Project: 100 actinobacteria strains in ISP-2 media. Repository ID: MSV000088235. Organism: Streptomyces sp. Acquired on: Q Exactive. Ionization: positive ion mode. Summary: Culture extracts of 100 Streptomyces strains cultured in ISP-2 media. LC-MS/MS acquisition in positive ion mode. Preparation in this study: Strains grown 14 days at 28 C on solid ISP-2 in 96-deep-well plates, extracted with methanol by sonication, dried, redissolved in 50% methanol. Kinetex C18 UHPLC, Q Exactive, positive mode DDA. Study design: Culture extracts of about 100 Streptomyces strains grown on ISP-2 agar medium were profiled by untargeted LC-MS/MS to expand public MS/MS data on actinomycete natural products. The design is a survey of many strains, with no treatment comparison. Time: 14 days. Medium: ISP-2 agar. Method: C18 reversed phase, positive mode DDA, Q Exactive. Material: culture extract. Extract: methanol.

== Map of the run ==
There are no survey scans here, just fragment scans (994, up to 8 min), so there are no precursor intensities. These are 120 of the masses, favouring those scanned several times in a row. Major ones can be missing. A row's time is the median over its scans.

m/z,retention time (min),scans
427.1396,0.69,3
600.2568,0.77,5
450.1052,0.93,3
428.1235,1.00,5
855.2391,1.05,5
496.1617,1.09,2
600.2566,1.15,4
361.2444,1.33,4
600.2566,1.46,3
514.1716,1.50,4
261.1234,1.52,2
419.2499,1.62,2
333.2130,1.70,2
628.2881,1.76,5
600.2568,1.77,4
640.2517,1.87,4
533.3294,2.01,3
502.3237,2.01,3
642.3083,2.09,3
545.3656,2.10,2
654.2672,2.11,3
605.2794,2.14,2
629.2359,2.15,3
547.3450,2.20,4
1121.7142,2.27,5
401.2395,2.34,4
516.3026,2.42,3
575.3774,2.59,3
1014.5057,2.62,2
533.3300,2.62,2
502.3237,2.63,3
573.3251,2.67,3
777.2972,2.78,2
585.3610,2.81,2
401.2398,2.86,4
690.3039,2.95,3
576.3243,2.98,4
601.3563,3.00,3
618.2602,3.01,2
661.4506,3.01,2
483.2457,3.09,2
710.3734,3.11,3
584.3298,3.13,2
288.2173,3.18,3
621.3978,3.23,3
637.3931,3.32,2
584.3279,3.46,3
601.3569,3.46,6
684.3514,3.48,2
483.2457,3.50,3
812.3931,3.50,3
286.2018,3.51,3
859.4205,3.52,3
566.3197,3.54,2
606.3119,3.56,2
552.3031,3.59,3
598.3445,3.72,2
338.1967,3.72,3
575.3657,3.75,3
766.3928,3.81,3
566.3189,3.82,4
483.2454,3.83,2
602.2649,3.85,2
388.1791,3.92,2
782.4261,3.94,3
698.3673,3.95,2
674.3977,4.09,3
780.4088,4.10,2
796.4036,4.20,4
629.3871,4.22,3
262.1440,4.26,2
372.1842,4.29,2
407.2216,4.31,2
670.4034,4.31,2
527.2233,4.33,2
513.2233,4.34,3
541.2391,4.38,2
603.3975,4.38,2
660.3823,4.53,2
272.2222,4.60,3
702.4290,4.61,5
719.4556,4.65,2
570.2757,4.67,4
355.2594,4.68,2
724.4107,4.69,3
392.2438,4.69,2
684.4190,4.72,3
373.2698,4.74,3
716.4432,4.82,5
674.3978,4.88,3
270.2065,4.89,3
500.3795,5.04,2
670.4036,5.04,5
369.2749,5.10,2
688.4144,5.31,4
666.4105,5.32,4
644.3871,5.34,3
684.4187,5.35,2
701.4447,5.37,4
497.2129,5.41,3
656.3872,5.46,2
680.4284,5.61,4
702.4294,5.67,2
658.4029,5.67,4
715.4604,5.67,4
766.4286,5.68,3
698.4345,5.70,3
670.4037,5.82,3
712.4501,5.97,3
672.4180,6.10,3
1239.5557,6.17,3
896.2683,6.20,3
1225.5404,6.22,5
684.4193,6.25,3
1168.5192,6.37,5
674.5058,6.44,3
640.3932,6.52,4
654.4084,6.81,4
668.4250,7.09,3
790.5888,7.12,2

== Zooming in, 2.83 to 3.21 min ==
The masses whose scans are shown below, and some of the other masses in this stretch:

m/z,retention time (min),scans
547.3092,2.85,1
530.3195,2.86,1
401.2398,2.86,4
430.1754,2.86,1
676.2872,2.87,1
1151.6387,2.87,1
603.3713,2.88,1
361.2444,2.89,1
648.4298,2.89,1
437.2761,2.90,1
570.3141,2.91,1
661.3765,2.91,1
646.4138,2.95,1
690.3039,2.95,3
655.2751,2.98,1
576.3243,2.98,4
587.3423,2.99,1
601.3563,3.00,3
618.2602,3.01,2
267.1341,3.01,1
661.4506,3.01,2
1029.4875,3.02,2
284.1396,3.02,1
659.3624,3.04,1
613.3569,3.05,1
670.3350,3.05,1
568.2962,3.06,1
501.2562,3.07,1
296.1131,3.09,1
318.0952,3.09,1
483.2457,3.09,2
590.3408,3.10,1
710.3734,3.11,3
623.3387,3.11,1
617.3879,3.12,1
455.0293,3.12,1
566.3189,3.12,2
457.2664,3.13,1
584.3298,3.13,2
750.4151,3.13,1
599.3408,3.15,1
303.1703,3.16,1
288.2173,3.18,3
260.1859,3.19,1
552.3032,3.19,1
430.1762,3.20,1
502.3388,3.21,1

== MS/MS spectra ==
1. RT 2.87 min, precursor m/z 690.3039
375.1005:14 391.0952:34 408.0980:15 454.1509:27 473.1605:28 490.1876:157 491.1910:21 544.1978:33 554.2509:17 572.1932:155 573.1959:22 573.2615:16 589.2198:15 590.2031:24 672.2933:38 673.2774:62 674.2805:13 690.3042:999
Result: Losses from the precursor: NH3 to 673.2774, H2O to 672.2933. Formula: undetermined. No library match.

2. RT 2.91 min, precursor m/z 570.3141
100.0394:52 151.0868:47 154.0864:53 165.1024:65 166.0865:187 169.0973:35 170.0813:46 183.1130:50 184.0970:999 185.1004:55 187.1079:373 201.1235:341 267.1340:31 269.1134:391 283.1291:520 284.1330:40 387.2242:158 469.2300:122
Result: Fragments with one fitting formula: 166.0865 C9H12NO2+, 165.1024 C9H13N2O+, 154.0864 C8H12NO2+, 100.0394 C4H6NO2+. Tentative formulas, best first: C26H44N5O9+, score 0.15. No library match. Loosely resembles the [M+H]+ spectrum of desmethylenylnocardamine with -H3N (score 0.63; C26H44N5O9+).

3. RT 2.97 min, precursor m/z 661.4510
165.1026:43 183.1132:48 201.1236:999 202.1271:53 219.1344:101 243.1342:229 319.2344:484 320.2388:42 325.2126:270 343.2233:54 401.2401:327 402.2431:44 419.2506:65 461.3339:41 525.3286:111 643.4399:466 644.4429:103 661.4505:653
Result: Losses from the precursor: H2O to 643.4399. Formula: undetermined. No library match.

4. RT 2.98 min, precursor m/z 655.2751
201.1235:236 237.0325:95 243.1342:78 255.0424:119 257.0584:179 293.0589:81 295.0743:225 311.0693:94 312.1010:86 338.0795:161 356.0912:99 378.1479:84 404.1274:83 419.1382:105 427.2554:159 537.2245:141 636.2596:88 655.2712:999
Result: Formula: undetermined. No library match.

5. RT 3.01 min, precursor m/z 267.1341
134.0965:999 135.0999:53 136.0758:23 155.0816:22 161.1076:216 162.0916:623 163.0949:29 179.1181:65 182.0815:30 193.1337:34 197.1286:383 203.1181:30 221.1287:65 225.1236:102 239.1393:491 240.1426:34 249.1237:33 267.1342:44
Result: Ion formula C13H19N2O4+; adduct and structure open. Likely class: Carboxylic acids and derivatives.
Peak formulas, by exact mass: 134.0965 C9H12N+; 161.1076 C10H13N2+; 162.0916 C10H12NO+; 179.1181 C10H15N2O+ (loss of C3H4O3); 197.1286 C10H17N2O2+ (loss of C3H2O2); 221.1287 C12H17N2O2+ (loss of CH2O2); 225.1236 C11H17N2O3+ (loss of C2H2O); 239.1393 C12H19N2O3+ (loss of CO); 267.1342 precursor

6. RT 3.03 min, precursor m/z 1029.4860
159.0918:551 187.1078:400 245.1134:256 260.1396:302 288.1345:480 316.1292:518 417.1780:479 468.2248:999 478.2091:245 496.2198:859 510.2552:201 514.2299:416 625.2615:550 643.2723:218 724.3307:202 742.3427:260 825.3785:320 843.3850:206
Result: Fragments with one fitting formula: 159.0918 C10H11N2+. Formula: undetermined. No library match.

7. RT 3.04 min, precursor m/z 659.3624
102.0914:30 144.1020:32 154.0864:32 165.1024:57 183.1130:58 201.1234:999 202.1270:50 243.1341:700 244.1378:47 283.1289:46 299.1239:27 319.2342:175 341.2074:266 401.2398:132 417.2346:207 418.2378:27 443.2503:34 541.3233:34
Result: Fragments with one fitting formula: 165.1024 C9H13N2O+. Tentative formulas, best first: C29H51N6O11+, score 0.16. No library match.

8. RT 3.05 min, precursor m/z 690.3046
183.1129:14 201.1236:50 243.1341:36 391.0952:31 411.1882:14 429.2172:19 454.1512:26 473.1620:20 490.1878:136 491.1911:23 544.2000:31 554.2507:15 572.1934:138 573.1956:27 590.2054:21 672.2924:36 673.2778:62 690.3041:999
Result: Losses from the precursor: NH3 to 673.2778. Formula: undetermined. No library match.

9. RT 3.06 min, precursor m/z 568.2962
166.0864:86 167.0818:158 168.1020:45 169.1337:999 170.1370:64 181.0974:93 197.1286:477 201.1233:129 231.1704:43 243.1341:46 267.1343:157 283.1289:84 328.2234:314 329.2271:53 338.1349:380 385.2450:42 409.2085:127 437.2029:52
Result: Likely formula C26H41N5O9 ([M+H]+, ion C26H42N5O9+). Likely class: Polypeptides.
Peak formulas, by exact mass: 166.0864 C9H12NO2+; 167.0818 C8H11N2O2+; 168.1020 C9H14NO2+; 169.1337 C9H17N2O+; 181.0974 C9H13N2O2+; 197.1286 C10H17N2O2+; 231.1704 C11H23N2O3+; 243.1341 C11H19N2O4+; 267.1343 C13H19N2O4+; 283.1289 C13H19N2O5+; 328.2234 C16H30N3O4+; 338.1349 C15H20N3O6+; 385.2450 C18H33N4O5+; 409.2085 C19H29N4O6+; 437.2029 C20H29N4O7+

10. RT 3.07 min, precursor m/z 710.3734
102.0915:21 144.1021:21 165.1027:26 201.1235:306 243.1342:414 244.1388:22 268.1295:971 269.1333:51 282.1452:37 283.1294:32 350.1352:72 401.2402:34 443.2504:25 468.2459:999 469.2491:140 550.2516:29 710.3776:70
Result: Formula: undetermined. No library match. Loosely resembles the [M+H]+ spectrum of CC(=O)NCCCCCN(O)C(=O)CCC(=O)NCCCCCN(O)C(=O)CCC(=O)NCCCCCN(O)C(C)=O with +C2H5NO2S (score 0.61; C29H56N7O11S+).

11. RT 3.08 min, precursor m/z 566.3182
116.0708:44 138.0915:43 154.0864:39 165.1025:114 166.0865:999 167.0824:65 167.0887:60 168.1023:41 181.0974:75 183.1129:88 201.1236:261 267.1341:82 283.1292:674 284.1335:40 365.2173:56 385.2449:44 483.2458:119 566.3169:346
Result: Tentative composition C27H44N5O8+. Another ion of the same compound would help confirm this.
Peak formulas, by exact mass: 116.0708 C5H10NO2+; 138.0915 C8H12NO+; 165.1025 C9H13N2O+; 166.0865 C9H12NO2+; 167.0824 C8H11N2O2+; 168.1023 C9H14NO2+; 181.0974 C9H13N2O2+; 183.1129 C9H15N2O2+; 267.1341 C13H19N2O4+; 283.1292 C13H19N2O5+; 365.2173 C17H33O8+; 385.2449 C18H33N4O5+; 483.2458 C22H35N4O8+ (loss of C5H9N); 566.3169 precursor

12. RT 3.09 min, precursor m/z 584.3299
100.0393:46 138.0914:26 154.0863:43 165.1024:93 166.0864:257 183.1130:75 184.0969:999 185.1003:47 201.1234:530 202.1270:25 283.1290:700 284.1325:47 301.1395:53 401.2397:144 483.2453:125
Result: Likely formula C27H45N5O9 ([M+H]+, ion C27H46N5O9+).
Peak formulas, by exact mass: 100.0393 C4H6NO2+; 154.0863 C8H12NO2+; 165.1024 C9H13N2O+; 166.0864 C9H12NO2+; 183.1130 C9H15N2O2+; 184.0969 C9H14NO3+; 283.1290 C13H19N2O5+; 301.1395 C13H21N2O6+; 401.2397 C18H33N4O6+; 483.2453 C22H35N4O8+

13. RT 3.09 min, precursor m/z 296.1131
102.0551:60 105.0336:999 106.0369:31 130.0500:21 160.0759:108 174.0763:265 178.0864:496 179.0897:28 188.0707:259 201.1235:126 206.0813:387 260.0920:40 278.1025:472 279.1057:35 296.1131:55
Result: Likely formula C14H17NO6 ([M+H]+, ion C14H18NO6+).
Peak formulas, by exact mass: 102.0551 C4H8NO2+; 105.0336 C7H5O+; 160.0759 C10H10NO+; 174.0763 C7H12NO4+; 178.0864 C10H12NO2+; 188.0707 C11H10NO2+; 206.0813 C11H12NO3+ (loss of C3H6O3); 260.0920 C14H14NO4+ (loss of 2 H2O); 278.1025 C14H16NO5+ (loss of H2O); 296.1131 precursor

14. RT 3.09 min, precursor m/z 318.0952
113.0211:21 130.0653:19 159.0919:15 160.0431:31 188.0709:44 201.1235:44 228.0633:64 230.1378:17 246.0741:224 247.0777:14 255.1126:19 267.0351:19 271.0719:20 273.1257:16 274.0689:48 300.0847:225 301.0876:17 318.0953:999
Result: Appears at about the same time as scan 13, and the two masses fit one molecule, C14H17NO6, as [M+H]+ there and [M+Na]+ here. So this ion is probably C14H17NNaO6+.
Peak formulas, by exact mass: 113.0211 C3H6NaO3+; 130.0653 C9H8N+; 188.0709 C11H10NO2+; 228.0633 C11H11NNaO3+ (loss of C3H6O3); 246.0741 C11H13NNaO4+ (loss of C3H4O2); 274.0689 C12H13NNaO5+ (loss of C2H4O); 300.0847 C14H15NNaO5+ (loss of H2O); 318.0953 precursor

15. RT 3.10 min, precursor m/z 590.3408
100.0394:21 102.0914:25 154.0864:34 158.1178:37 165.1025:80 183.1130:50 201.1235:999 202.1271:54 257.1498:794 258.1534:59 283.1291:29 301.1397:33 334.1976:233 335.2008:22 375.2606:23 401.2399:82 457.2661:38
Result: Level 3: related to the [M+H]+ ion of MFO-1, CC(=O)N(O)CCCCCN=C(O)CCC(=O)N(O)CCCCCN=C(O)CCC(=O)N(O)CCCCC(=O)O, with +CH2 (+14.0157 Da). 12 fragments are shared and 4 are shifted. Likely C26H47N5O10, observed as [M+H]+. Treat the relationship as a lead only.
Peak formulas, by exact mass: 100.0394 C4H6NO2+; 102.0914 C5H12NO+; 154.0864 C8H12NO2+; 158.1178 C8H16NO2+; 165.1025 C9H13N2O+; 183.1130 C9H15N2O2+; 257.1498 C12H21N2O4+; 283.1291 C13H19N2O5+; 301.1397 C13H21N2O6+; 334.1976 C14H28N3O6+; 375.2606 C17H35N4O5+; 401.2399 C18H33N4O6+; 457.2661 C21H37N4O7+

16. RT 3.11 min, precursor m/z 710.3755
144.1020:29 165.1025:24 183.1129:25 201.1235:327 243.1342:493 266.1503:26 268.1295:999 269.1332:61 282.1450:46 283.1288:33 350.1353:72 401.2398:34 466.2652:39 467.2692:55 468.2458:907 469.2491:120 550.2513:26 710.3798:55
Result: Formula: undetermined. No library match.

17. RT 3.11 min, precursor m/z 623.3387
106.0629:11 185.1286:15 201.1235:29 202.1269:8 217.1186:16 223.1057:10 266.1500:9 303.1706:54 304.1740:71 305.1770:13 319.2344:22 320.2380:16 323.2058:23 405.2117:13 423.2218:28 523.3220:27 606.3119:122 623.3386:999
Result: Likely deferrioxamine E, O=C1CCC(O)=NCCCCCN(O)C(=O)CCC(O)=NCCCCCN(O)C(=O)CCC(O)=NCCCCCN1O (C27H48N6O9, [M+Na]+). Likely class: Macrolactams. Another ion of the same compound would help confirm this.
Peak formulas, by exact mass: 106.0629 C5H9NNa+; 185.1286 C9H17N2O2+; 217.1186 C9H17N2O4+; 223.1057 C9H16N2NaO3+; 266.1500 C13H20N3O3+; 303.1706 C17H23N2O3+; 319.2344 C14H31N4O4+; 320.2380 C23H30N+; 423.2218 C18H32N4NaO6+; 523.3220 C23H44N6NaO6+; 606.3119 C27H45N5NaO9+ (loss of NH3); 623.3386 precursor

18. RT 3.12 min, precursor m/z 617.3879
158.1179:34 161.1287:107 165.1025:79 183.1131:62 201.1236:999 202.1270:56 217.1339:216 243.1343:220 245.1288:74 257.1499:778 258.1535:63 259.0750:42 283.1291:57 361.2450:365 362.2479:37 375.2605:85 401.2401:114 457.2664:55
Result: Likely formula C28H52N6O9 ([M+H]+, ion C28H53N6O9+). Likely class: Fatty Acyls.
Peak formulas, by exact mass: 161.1287 C7H17N2O2+; 165.1025 C9H13N2O+; 183.1131 C9H15N2O2+; 217.1339 C13H17N2O+; 243.1343 C11H19N2O4+; 245.1288 C14H17N2O2+; 257.1499 C12H21N2O4+; 259.0750 C18H11O2+; 283.1291 C13H19N2O5+; 361.2450 C16H33N4O5+; 375.2605 C17H35N4O5+; 401.2401 C18H33N4O6+; 457.2664 C21H37N4O7+

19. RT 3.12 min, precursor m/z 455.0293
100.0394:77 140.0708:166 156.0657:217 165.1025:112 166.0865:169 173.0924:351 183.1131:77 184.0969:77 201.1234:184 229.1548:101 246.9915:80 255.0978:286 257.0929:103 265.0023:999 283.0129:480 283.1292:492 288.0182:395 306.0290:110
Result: Fragments with one fitting formula: 173.0924 C7H13N2O3+, 166.0865 C9H12NO2+, 165.1025 C9H13N2O+, 156.0657 C7H10NO3+, 140.0708 C7H10NO2+, 100.0394 C4H6NO2+. Formula: undetermined. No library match.

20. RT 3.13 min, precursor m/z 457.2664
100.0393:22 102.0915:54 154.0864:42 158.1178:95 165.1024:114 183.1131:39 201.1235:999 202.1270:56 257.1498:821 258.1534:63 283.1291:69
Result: Likely formula C21H36N4O7 ([M+H]+, ion C21H37N4O7+).
Candidates for C21H36N4O7 [M+H]+, with the chance of each: CCC(=O)N(O)CCCCCNC(=O)CCC(=O)N(O)CCCCCN1C(=O)CCC1=O (in silico), p=15%; other, p=85%
Peak formulas, by exact mass: 102.0915 C5H12NO+; 154.0864 C8H12NO2+; 158.1178 C8H16NO2+; 165.1024 C9H13N2O+; 257.1498 C12H21N2O4+; 283.1291 C13H19N2O5+

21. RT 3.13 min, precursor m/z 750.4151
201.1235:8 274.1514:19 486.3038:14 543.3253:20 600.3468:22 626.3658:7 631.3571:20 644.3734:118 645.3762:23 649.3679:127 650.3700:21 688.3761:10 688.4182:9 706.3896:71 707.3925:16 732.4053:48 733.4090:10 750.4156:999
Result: Level 4: C40H53F2N7O5 | [M+H]+.
Peak formulas, by exact mass: 688.4182 C38H54N7O5+ (loss of C2F2); 706.3896 C38H50F2N7O4+ (loss of C2H4O); 732.4053 C40H52F2N7O4+ (loss of H2O); 750.4156 precursor

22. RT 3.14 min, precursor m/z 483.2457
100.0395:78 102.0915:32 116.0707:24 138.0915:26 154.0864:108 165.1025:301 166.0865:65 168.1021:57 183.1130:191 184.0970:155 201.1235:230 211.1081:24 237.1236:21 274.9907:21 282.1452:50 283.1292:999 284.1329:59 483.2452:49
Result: Tentative composition C22H35N4O8+.
Peak formulas, by exact mass: 100.0395 C4H6NO2+; 154.0864 C8H12NO2+; 165.1025 C9H13N2O+; 166.0865 C9H12NO2+; 168.1021 C9H14NO2+; 183.1130 C9H15N2O2+; 184.0970 C9H14NO3+; 282.1452 C13H20N3O4+; 283.1292 C13H19N2O5+; 483.2452 precursor

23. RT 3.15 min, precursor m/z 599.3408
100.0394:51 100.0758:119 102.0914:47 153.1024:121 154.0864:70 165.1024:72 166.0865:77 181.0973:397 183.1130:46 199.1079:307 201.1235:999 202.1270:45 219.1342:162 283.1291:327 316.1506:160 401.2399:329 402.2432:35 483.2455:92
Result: Likely formula C27H46N6O9 ([M+H]+, ion C27H47N6O9+). Likely class: Macrolactams.
Candidates for C27H46N6O9 [M+H]+, with the chance of each: O=C1CCC(=O)N(O)CCCCCNC(=O)CCC(=O)N(O)CCCCCNC(=O)CCC(=O)N(O)CCCC=CN1 (in silico), p=15%; other, p=85%
Peak formulas, by exact mass: 100.0394 C4H6NO2+; 100.0758 C5H10NO+; 102.0914 C5H12NO+; 153.1024 C8H13N2O+; 154.0864 C8H12NO2+; 165.1024 C9H13N2O+; 166.0865 C9H12NO2+; 181.0973 C9H13N2O2+; 183.1130 C9H15N2O2+; 199.1079 C9H15N2O3+; 219.1342 C9H19N2O4+; 283.1291 C13H19N2O5+; 316.1506 C13H22N3O6+; 401.2399 C18H33N4O6+; 483.2455 C22H35N4O8+

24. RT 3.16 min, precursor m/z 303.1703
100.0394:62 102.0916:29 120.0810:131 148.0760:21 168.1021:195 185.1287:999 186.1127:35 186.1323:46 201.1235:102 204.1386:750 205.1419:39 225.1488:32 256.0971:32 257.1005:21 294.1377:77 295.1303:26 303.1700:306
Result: Likely formula C17H22N2O3 ([M+H]+, ion C17H23N2O3+).
Peak formulas, by exact mass: 100.0394 C4H6NO2+; 120.0810 C8H10N+; 168.1021 C9H14NO2+; 185.1287 C9H17N2O2+; 204.1386 C13H18NO+ (loss of C4H5NO2); 303.1700 precursor

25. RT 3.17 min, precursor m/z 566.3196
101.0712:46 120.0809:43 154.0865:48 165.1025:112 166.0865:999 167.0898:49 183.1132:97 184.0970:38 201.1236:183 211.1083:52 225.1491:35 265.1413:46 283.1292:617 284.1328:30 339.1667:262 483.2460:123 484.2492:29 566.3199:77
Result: Appears at about the same time as scan 12, and together they fit one molecule, C27H45N5O9, as [M+H]+ there and [M+H-H2O]+ here. So this ion is probably C27H44N5O8+.
Peak formulas, by exact mass: 101.0712 C4H9N2O+; 120.0809 C8H10N+; 154.0865 C8H12NO2+; 165.1025 C9H13N2O+; 166.0865 C9H12NO2+; 183.1132 C9H15N2O2+; 211.1083 C10H15N2O3+; 283.1292 C13H19N2O5+; 339.1667 C15H23N4O5+; 483.2460 C22H35N4O8+ (loss of C5H9N); 566.3199 precursor

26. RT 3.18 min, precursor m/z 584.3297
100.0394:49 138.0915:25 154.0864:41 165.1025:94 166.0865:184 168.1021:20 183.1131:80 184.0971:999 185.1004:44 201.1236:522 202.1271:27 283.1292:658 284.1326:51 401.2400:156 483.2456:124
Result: Likely formula C27H45N5O9 ([M+H]+, ion C27H46N5O9+).
Peak formulas, by exact mass: 100.0394 C4H6NO2+; 154.0864 C8H12NO2+; 165.1025 C9H13N2O+; 166.0865 C9H12NO2+; 183.1131 C9H15N2O2+; 184.0971 C9H14NO3+; 283.1292 C13H19N2O5+; 401.2400 C18H33N4O6+; 483.2456 C22H35N4O8+

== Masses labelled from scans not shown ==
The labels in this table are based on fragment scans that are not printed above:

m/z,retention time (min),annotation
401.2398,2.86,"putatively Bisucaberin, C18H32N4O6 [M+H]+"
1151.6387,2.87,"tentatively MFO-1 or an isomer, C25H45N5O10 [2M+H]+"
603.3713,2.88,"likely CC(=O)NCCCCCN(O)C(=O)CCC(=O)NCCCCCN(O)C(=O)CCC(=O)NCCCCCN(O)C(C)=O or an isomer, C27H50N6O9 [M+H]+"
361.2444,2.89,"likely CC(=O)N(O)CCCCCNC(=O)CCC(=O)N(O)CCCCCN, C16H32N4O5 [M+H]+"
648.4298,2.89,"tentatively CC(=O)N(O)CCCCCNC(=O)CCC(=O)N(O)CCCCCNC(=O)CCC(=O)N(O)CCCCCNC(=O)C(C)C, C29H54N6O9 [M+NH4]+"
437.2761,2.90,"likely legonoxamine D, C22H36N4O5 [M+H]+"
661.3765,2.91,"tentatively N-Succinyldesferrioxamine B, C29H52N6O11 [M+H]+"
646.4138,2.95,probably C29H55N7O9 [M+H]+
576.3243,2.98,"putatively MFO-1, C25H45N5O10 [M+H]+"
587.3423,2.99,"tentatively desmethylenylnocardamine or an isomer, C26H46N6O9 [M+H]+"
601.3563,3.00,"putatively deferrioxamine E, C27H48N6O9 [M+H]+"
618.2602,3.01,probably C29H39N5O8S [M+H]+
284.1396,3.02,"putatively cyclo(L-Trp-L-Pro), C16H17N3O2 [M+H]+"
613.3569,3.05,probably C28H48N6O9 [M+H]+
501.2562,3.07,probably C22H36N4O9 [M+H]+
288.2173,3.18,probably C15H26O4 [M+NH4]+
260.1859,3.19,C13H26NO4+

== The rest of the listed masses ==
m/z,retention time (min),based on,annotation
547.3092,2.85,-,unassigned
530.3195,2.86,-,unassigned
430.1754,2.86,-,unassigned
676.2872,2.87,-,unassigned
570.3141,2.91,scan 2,unassigned
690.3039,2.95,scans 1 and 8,unassigned
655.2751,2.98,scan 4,unassigned
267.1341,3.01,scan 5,C13H19N2O4+
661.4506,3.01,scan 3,unassigned
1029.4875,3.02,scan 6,unassigned
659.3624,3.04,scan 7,unassigned
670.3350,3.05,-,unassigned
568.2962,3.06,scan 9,probably C26H41N5O9 [M+H]+
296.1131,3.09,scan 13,probably C14H17NO6 [M+H]+
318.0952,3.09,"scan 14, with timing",probably [M+Na]+ of the molecule that gives 296.1131 (C14H17NO6)
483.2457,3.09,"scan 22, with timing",probably [M+H-H2O]+ of the molecule that gives 501.2562 (C22H36N4O9)
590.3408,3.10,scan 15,probably C26H47N5O10 [M+H]+
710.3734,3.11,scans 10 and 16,unassigned
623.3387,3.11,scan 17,"likely deferrioxamine E, C27H48N6O9 [M+Na]+"
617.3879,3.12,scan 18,probably C28H52N6O9 [M+H]+
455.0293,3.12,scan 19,unassigned
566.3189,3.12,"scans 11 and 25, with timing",probably [M+H-H2O]+ of the molecule that gives 584.3298 (C27H45N5O9)
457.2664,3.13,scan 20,probably C21H36N4O7 [M+H]+
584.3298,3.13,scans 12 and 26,probably C27H45N5O9 [M+H]+
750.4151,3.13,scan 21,probably C40H53F2N7O5 [M+H]+
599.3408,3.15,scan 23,probably C27H46N6O9 [M+H]+
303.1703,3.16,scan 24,probably C17H22N2O3 [M+H]+
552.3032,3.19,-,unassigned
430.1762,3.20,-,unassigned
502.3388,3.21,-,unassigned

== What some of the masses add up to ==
- At 3.07 min, 2 masses probably come from one molecule, C22H36N4O9: 501.2562 [M+H]+ and 483.2457 [M+H-H2O]+.
- At 3.09 min, 2 masses probably come from one molecule, C14H17NO6: 296.1131 [M+H]+ and 318.0952 [M+Na]+.
- At 3.13 min, 2 masses probably come from one molecule, C27H45N5O9: 584.3298 [M+H]+ and 566.3189 [M+H-H2O]+.